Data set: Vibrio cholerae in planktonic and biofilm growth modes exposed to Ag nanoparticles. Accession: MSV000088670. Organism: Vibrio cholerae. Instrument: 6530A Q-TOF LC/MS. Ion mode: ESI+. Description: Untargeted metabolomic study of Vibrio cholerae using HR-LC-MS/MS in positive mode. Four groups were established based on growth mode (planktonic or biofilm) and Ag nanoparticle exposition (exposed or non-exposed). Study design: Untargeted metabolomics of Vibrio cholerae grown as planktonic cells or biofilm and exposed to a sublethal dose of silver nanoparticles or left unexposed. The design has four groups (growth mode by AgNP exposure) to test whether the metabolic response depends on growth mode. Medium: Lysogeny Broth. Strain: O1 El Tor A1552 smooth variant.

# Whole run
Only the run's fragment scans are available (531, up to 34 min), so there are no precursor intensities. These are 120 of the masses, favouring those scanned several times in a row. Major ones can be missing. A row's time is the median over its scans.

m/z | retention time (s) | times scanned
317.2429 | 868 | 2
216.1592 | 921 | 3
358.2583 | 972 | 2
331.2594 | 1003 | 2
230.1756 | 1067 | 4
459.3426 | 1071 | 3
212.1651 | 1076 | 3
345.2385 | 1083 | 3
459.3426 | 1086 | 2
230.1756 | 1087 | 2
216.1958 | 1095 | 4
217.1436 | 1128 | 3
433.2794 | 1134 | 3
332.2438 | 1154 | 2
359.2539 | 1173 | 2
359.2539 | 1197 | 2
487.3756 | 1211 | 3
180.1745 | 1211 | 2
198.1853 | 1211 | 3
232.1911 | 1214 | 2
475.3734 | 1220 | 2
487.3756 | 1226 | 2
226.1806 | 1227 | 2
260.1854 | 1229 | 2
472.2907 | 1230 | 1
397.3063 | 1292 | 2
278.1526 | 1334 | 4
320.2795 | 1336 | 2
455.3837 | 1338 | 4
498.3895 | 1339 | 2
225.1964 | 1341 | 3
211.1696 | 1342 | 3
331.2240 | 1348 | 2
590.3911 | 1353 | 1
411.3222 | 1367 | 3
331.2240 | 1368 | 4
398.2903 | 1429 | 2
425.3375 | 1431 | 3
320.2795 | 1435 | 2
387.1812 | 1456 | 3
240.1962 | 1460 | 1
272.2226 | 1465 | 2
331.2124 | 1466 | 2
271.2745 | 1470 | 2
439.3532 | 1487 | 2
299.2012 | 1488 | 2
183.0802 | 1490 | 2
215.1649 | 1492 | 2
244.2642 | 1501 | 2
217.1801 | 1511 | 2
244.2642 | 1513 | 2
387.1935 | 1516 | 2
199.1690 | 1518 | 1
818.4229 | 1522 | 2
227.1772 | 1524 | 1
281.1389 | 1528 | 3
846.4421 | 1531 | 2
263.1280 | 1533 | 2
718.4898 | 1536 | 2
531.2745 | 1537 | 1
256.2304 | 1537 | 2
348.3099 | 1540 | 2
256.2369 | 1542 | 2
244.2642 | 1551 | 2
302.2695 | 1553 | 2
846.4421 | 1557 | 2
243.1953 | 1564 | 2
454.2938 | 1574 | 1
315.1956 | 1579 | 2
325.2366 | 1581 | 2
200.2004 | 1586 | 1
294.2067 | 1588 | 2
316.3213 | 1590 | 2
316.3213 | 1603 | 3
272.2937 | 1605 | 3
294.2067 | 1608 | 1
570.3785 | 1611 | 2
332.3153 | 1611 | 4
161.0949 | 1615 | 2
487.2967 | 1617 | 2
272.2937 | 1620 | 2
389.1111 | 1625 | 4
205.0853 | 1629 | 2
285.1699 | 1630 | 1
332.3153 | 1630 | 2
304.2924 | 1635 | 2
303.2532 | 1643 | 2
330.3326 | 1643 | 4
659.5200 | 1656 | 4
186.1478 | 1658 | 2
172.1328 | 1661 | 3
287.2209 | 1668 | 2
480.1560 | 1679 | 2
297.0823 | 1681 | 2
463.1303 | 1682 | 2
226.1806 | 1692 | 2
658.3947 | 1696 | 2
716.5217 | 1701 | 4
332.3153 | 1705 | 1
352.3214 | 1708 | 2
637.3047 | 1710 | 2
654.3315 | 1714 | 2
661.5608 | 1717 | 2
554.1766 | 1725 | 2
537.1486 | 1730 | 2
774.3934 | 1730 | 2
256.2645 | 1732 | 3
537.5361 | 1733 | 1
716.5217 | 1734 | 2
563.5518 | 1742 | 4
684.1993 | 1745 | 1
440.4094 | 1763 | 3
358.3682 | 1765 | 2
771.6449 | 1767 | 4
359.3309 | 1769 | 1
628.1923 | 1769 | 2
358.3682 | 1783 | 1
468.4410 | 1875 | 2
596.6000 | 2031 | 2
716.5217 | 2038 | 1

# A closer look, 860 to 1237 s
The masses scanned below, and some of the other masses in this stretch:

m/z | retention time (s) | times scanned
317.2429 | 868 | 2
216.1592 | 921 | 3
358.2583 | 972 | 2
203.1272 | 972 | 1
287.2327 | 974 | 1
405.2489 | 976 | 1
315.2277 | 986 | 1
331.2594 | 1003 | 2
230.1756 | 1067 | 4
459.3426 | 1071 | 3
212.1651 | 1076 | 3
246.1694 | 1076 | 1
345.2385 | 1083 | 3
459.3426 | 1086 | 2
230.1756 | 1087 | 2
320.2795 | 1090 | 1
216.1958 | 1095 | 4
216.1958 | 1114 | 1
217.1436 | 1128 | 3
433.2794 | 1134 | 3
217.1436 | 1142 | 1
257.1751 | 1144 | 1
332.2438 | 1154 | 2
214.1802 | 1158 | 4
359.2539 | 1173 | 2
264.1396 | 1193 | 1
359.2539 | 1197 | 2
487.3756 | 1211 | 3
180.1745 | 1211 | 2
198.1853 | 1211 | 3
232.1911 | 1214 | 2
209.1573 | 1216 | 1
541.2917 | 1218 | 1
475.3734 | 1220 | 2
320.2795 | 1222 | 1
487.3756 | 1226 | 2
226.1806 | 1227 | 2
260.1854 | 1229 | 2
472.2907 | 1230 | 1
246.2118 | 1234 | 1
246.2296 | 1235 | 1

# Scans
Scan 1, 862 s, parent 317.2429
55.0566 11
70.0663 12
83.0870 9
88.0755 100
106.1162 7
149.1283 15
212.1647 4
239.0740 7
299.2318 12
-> C16H33N2O4+; most likely C16H32N2O4 as [M+H]+. No structure assigned. Confidence 0.92.
Annotated peaks:
299.2318 C16H31N2O3+ (H2O lost)
149.1283 C6H17N2O2+ (C10H16O2 lost)
88.0755 C4H10NO+
70.0663 C4H8N+

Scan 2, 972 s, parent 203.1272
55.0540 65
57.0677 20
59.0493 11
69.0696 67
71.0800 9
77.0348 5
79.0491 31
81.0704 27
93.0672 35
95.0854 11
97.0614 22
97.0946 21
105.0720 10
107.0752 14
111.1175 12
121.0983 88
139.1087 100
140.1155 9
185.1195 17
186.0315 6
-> Composition C10H19O4+; not identified further. This scan alone may not settle the call. Some main peaks are unassigned, so the spectrum may be mixed.

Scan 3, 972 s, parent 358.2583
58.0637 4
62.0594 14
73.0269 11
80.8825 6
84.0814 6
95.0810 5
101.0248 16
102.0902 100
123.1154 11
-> Best ion formula, uncertain: C19H36NO5+. Confidence 0.61.
Annotated peaks:
102.0902 C5H12NO+
84.0814 C5H10N+
62.0594 C2H8NO+
Possible structures for C19H35NO5 [M+H]+ (probability):
0.12 CCCCOC(=O)CCC(=O)OC1CC(C)(C)N(CCO)C(C)(C)C1 (in silico)
0.88 none of these

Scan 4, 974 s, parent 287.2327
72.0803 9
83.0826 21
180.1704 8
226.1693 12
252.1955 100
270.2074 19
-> Best ion formula, uncertain: C15H31N2O3+. Confidence 0.78.
Annotated peaks:
270.2074 C15H28NO3+ (NH3 lost)
252.1955 C15H26NO2+ (H2O + NH3 lost)
72.0803 C4H10N+

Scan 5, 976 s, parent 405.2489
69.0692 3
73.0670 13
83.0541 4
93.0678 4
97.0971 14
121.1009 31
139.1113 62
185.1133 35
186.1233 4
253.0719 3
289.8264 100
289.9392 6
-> Best ion formula, uncertain: C20H37O8+. Another ion of the same compound would help confirm this. Some main peaks are unassigned, so the spectrum may be mixed.

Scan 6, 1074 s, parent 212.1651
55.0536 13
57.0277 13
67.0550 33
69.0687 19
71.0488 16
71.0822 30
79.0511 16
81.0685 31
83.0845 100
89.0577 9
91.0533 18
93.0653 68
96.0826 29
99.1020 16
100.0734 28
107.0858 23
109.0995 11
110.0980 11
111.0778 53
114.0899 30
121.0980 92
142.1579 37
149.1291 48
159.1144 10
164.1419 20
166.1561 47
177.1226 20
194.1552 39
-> Composition C12H22NO2+; not identified further. This scan alone may not settle the call. Some main peaks are unassigned, so the spectrum may be mixed.

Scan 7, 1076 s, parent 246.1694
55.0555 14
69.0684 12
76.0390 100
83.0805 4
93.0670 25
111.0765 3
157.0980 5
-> Composition C12H24NO4+; not identified further. Confidence 0.96.
Annotated peaks:
76.0390 C2H6NO2+ (C10H18O2 lost)
55.0555 C4H7+ (C8H17NO4 lost)

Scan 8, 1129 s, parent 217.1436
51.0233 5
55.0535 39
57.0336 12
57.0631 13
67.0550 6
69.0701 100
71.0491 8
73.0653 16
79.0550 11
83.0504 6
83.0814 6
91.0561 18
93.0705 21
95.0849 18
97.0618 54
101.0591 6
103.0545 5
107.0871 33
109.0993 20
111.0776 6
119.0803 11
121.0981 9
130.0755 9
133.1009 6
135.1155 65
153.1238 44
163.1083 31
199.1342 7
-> [M+H]+ of C11H20O4, probably Undecanedioic acid, O=C(O)CCCCCCCCCC(=O)O. Confidence 0.83.
Annotated peaks:
199.1342 C11H19O3+ (H2O lost)
135.1155 C10H15+
133.1009 C10H13+
103.0545 C8H7+
101.0591 C5H9O2+ (piece *CCCCC(=O)O)
95.0849 C7H11+ (C4H10O4 lost)
93.0705 C7H9+
83.0504 C5H7O+ (C6H14O3 lost)
79.0550 C6H7+
73.0653 C4H9O+ (C7H12O3 lost)
71.0491 C4H7O+ (C7H14O3 lost)
69.0701 C5H9+ (C6H12O4 lost)
67.0550 C5H7+ (C6H14O4 lost)
57.0336 C3H5O+ (C8H16O3 lost)
55.0535 C4H7+ (C7H14O4 lost)
51.0233 C4H3+
Possible structures for C11H20O4 [M+H]+ (probability):
0.83 Undecanedioic acid, O=C(O)CCCCCCCCCC(=O)O
0.17 none of these

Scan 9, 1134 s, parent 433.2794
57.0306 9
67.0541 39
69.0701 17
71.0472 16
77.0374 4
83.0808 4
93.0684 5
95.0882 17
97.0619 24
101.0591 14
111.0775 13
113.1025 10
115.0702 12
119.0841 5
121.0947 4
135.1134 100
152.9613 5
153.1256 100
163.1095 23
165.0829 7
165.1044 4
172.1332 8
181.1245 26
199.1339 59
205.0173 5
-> Composition C22H41O8+; not identified further. Another ion of the same compound would help confirm this. Some main peaks are unassigned, so the spectrum may be mixed.

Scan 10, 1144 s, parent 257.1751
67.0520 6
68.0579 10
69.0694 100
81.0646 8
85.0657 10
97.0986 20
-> Best ion formula, uncertain: C14H25O4+. Confidence 0.51.
Annotated peaks:
85.0657 C5H9O+ (C9H16O3 lost)
69.0694 C5H9+ (C9H16O4 lost)

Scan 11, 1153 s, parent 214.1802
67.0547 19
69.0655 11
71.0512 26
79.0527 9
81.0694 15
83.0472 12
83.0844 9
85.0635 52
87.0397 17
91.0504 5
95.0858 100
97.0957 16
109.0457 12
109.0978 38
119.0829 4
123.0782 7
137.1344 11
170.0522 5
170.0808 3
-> Composition C12H24NO2+; not identified further. Confidence 0.97.
Annotated peaks:
95.0858 C7H11+ (C5H13NO2 lost)
85.0635 C5H9O+ (C7H15NO lost)
83.0844 C6H11+ (C6H13NO2 lost)
81.0694 C6H9+ (C6H15NO2 lost)
67.0547 C5H7+ (C7H17NO2 lost)

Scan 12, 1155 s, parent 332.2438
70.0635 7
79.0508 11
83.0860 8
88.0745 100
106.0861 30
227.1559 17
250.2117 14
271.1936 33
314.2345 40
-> C17H34NO5+; most likely C17H33NO5 as [M+H]+. No structure assigned. Confidence 0.97.
Annotated peaks:
314.2345 C17H32NO4+ (H2O lost)
106.0861 C4H12NO2+
88.0745 C4H10NO+
83.0860 C6H11+
Possible structures for C17H33NO5 [M+H]+ (probability):
0.21 O=C(O)CCCCCCCCCCCC(=O)OCCNCCO (in silico)
0.79 none of these

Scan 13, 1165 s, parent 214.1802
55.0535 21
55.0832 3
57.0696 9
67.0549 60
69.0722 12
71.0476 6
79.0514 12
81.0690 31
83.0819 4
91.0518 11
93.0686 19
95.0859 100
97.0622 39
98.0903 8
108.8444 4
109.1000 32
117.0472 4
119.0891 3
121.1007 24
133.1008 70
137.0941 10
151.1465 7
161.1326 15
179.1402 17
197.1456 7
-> Composition C12H24NO2+; not identified further. Confidence 1.00.
Annotated peaks:
161.1326 C12H17+ (2 H2O + NH3 lost)
133.1008 C10H13+
121.1007 C9H13+
109.1000 C8H13+ (C4H11NO2 lost)
95.0859 C7H11+ (C5H13NO2 lost)
93.0686 C7H9+
81.0690 C6H9+ (C6H15NO2 lost)
67.0549 C5H7+ (C7H17NO2 lost)
57.0696 C4H9+ (C8H15NO2 lost)
55.0535 C4H7+ (C8H17NO2 lost)

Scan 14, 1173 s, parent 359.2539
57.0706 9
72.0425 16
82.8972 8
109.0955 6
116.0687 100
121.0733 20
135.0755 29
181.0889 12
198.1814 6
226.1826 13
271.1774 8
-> Best ion formula, uncertain: C18H35N2O5+. This scan alone may not settle the call.

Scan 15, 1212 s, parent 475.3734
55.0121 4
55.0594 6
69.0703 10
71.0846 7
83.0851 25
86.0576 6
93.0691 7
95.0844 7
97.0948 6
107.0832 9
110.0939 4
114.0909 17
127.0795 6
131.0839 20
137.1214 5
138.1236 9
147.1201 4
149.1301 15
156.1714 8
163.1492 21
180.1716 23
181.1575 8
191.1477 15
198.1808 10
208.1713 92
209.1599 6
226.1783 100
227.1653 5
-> Low-mass fragments fit 163.1492 C12H19+, 83.0851 C6H11+, 71.0846 C5H11+, 69.0703 C5H9+.

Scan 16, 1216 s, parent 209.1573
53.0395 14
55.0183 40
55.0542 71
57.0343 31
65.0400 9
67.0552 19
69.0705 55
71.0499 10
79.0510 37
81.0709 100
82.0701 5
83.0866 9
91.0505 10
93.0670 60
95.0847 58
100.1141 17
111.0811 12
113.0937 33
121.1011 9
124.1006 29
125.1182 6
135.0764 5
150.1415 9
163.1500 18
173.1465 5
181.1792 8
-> No confident match or formula.

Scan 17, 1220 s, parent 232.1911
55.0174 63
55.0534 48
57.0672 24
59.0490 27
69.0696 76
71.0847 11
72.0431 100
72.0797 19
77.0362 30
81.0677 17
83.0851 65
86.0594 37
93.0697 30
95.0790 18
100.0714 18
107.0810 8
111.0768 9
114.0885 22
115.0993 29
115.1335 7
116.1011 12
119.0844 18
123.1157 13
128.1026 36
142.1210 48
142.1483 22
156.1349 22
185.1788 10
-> C12H26NO3+; most likely C12H25NO3 as [M+H]+. No structure assigned. Confidence 0.74.
Annotated peaks:
123.1157 C9H15+
119.0844 C9H11+
93.0697 C7H9+
86.0594 C4H8NO+ (C8H18O2 lost)
83.0851 C6H11+ (C6H15NO3 lost)
72.0797 C4H10N+ (C8H16O3 lost)
72.0431 C3H6NO+ (C9H20O2 lost)
71.0847 C5H11+ (C7H15NO3 lost)
69.0696 C5H9+ (C7H17NO3 lost)
59.0490 C3H7O+ (C9H19NO2 lost)
55.0534 C4H7+ (C8H19NO3 lost)
55.0174 C3H3O+

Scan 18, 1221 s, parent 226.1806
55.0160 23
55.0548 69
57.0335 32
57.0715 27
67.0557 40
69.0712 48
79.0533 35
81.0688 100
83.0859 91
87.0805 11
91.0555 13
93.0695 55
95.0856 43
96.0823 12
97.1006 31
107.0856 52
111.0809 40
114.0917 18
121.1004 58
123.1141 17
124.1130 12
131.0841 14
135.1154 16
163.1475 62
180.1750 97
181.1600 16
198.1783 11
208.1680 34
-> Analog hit: FA 13:1;O2 | [M+H-H2O]+ | delta -0.9840 | +HN -O. Ion formula C13H24NO2+. Reads as O replaced by NH (such as acid to amide). The link is tentative.
Annotated peaks:
181.1600 C12H21O+ (CH3NO lost)
180.1750 C12H22N+ (CH2O2 lost)
163.1475 C12H19+ (CH5NO2 lost)
124.1130 C8H14N+ (C5H10O2 lost)
121.1004 C9H13+ (C4H11NO2 lost)
114.0917 C6H12NO+ (C7H12O lost)
111.0809 C7H11O+ (C6H13NO lost)
107.0856 C8H11+ (C5H13NO2 lost)
97.1006 C7H13+ (C6H11NO2 lost)
95.0856 C7H11+ (C6H13NO2 lost)
93.0695 C7H9+ (C6H15NO2 lost)
83.0859 C6H11+ (C7H13NO2 lost)
81.0688 C6H9+ (C7H15NO2 lost)
79.0533 C6H7+ (C7H17NO2 lost)
57.0335 C3H5O+ (C10H19NO lost)
55.0548 C4H7+ (C9H17NO2 lost)

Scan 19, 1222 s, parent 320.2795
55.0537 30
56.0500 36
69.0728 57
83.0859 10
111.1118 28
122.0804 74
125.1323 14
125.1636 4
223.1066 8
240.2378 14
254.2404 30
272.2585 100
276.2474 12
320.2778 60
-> Composition C17H38NO4+; not identified further. This scan alone may not settle the call. Confidence 0.93.
Annotated peaks:
320.2778 C17H38NO4+ precursor
272.2585 C16H34NO2+ (CH4O2 lost)
125.1323 C9H17+
122.0804 C4H12NO3+ (C13H26O lost)
83.0859 C6H11+
56.0500 C3H6N+
55.0537 C4H7+

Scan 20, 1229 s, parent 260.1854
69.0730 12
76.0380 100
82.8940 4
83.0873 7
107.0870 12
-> Composition C13H26NO4+; not identified further. Confidence 0.99.
Annotated peaks:
76.0380 C2H6NO2+ (C11H20O2 lost)

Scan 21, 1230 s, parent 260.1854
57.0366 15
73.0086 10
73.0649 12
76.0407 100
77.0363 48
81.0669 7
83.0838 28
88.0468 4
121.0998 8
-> Composition C13H26NO4+; not identified further. This scan alone may not settle the call.

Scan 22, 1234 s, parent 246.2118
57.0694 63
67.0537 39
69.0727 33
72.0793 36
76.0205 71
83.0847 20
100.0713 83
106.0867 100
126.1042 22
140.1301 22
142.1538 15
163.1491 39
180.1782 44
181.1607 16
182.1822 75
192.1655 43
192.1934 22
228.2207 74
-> Unassigned.

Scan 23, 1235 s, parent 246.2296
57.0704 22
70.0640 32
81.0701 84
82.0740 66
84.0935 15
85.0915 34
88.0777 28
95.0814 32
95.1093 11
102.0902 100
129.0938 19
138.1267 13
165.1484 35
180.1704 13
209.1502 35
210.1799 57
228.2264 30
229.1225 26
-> Unassigned.

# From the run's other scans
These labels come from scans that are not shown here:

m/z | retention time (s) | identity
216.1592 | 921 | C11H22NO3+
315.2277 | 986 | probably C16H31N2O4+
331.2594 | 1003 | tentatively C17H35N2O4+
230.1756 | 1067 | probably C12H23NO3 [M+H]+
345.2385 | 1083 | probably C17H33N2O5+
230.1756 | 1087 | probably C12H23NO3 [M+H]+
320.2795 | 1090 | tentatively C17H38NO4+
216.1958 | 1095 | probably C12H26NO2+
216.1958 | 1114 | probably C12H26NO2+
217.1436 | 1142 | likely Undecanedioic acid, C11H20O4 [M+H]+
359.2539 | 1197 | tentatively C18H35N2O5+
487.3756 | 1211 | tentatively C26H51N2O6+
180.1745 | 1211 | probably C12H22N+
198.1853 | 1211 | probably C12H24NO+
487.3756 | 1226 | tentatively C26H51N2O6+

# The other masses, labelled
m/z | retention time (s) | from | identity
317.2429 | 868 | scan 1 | probably C16H32N2O4 [M+H]+
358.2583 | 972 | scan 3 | tentatively C19H36NO5+
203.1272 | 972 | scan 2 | probably C10H19O4+ (the spectrum may be mixed)
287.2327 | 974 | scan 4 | tentatively C15H31N2O3+
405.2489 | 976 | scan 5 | tentatively C20H37O8+ (the spectrum may be mixed)
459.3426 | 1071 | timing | probably [2M+H]+ of the molecule that gives 230.1756 (C12H23NO3)
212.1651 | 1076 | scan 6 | probably C12H22NO2+ (the spectrum may be mixed)
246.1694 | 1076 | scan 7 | C12H24NO4+
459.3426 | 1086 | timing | probably [2M+H]+ of the molecule that gives 230.1756 (C12H23NO3)
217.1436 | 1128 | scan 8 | likely Undecanedioic acid, C11H20O4 [M+H]+
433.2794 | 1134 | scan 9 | probably C22H41O8+ (the spectrum may be mixed)
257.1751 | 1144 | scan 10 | tentatively C14H25O4+
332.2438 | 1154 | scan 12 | probably C17H33NO5 [M+H]+
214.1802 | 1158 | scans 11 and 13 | C12H24NO2+
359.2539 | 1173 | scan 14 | tentatively C18H35N2O5+
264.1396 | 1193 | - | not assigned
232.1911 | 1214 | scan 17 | probably C12H25NO3 [M+H]+
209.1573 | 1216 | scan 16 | not assigned
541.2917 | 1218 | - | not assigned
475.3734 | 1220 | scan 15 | not assigned
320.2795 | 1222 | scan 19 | probably C17H38NO4+
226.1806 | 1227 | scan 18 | C13H24NO2+
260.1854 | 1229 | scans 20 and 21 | C13H26NO4+
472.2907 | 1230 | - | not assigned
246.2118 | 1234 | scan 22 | not assigned
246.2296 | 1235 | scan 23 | not assigned

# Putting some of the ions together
- At 1067 s, 2 masses probably come from one molecule, C12H23NO3: 230.1756 [M+H]+ and 459.3426 [2M+H]+.
- At 1087 s, 2 masses probably come from one molecule, C12H23NO3: 230.1756 [M+H]+ and 459.3426 [2M+H]+.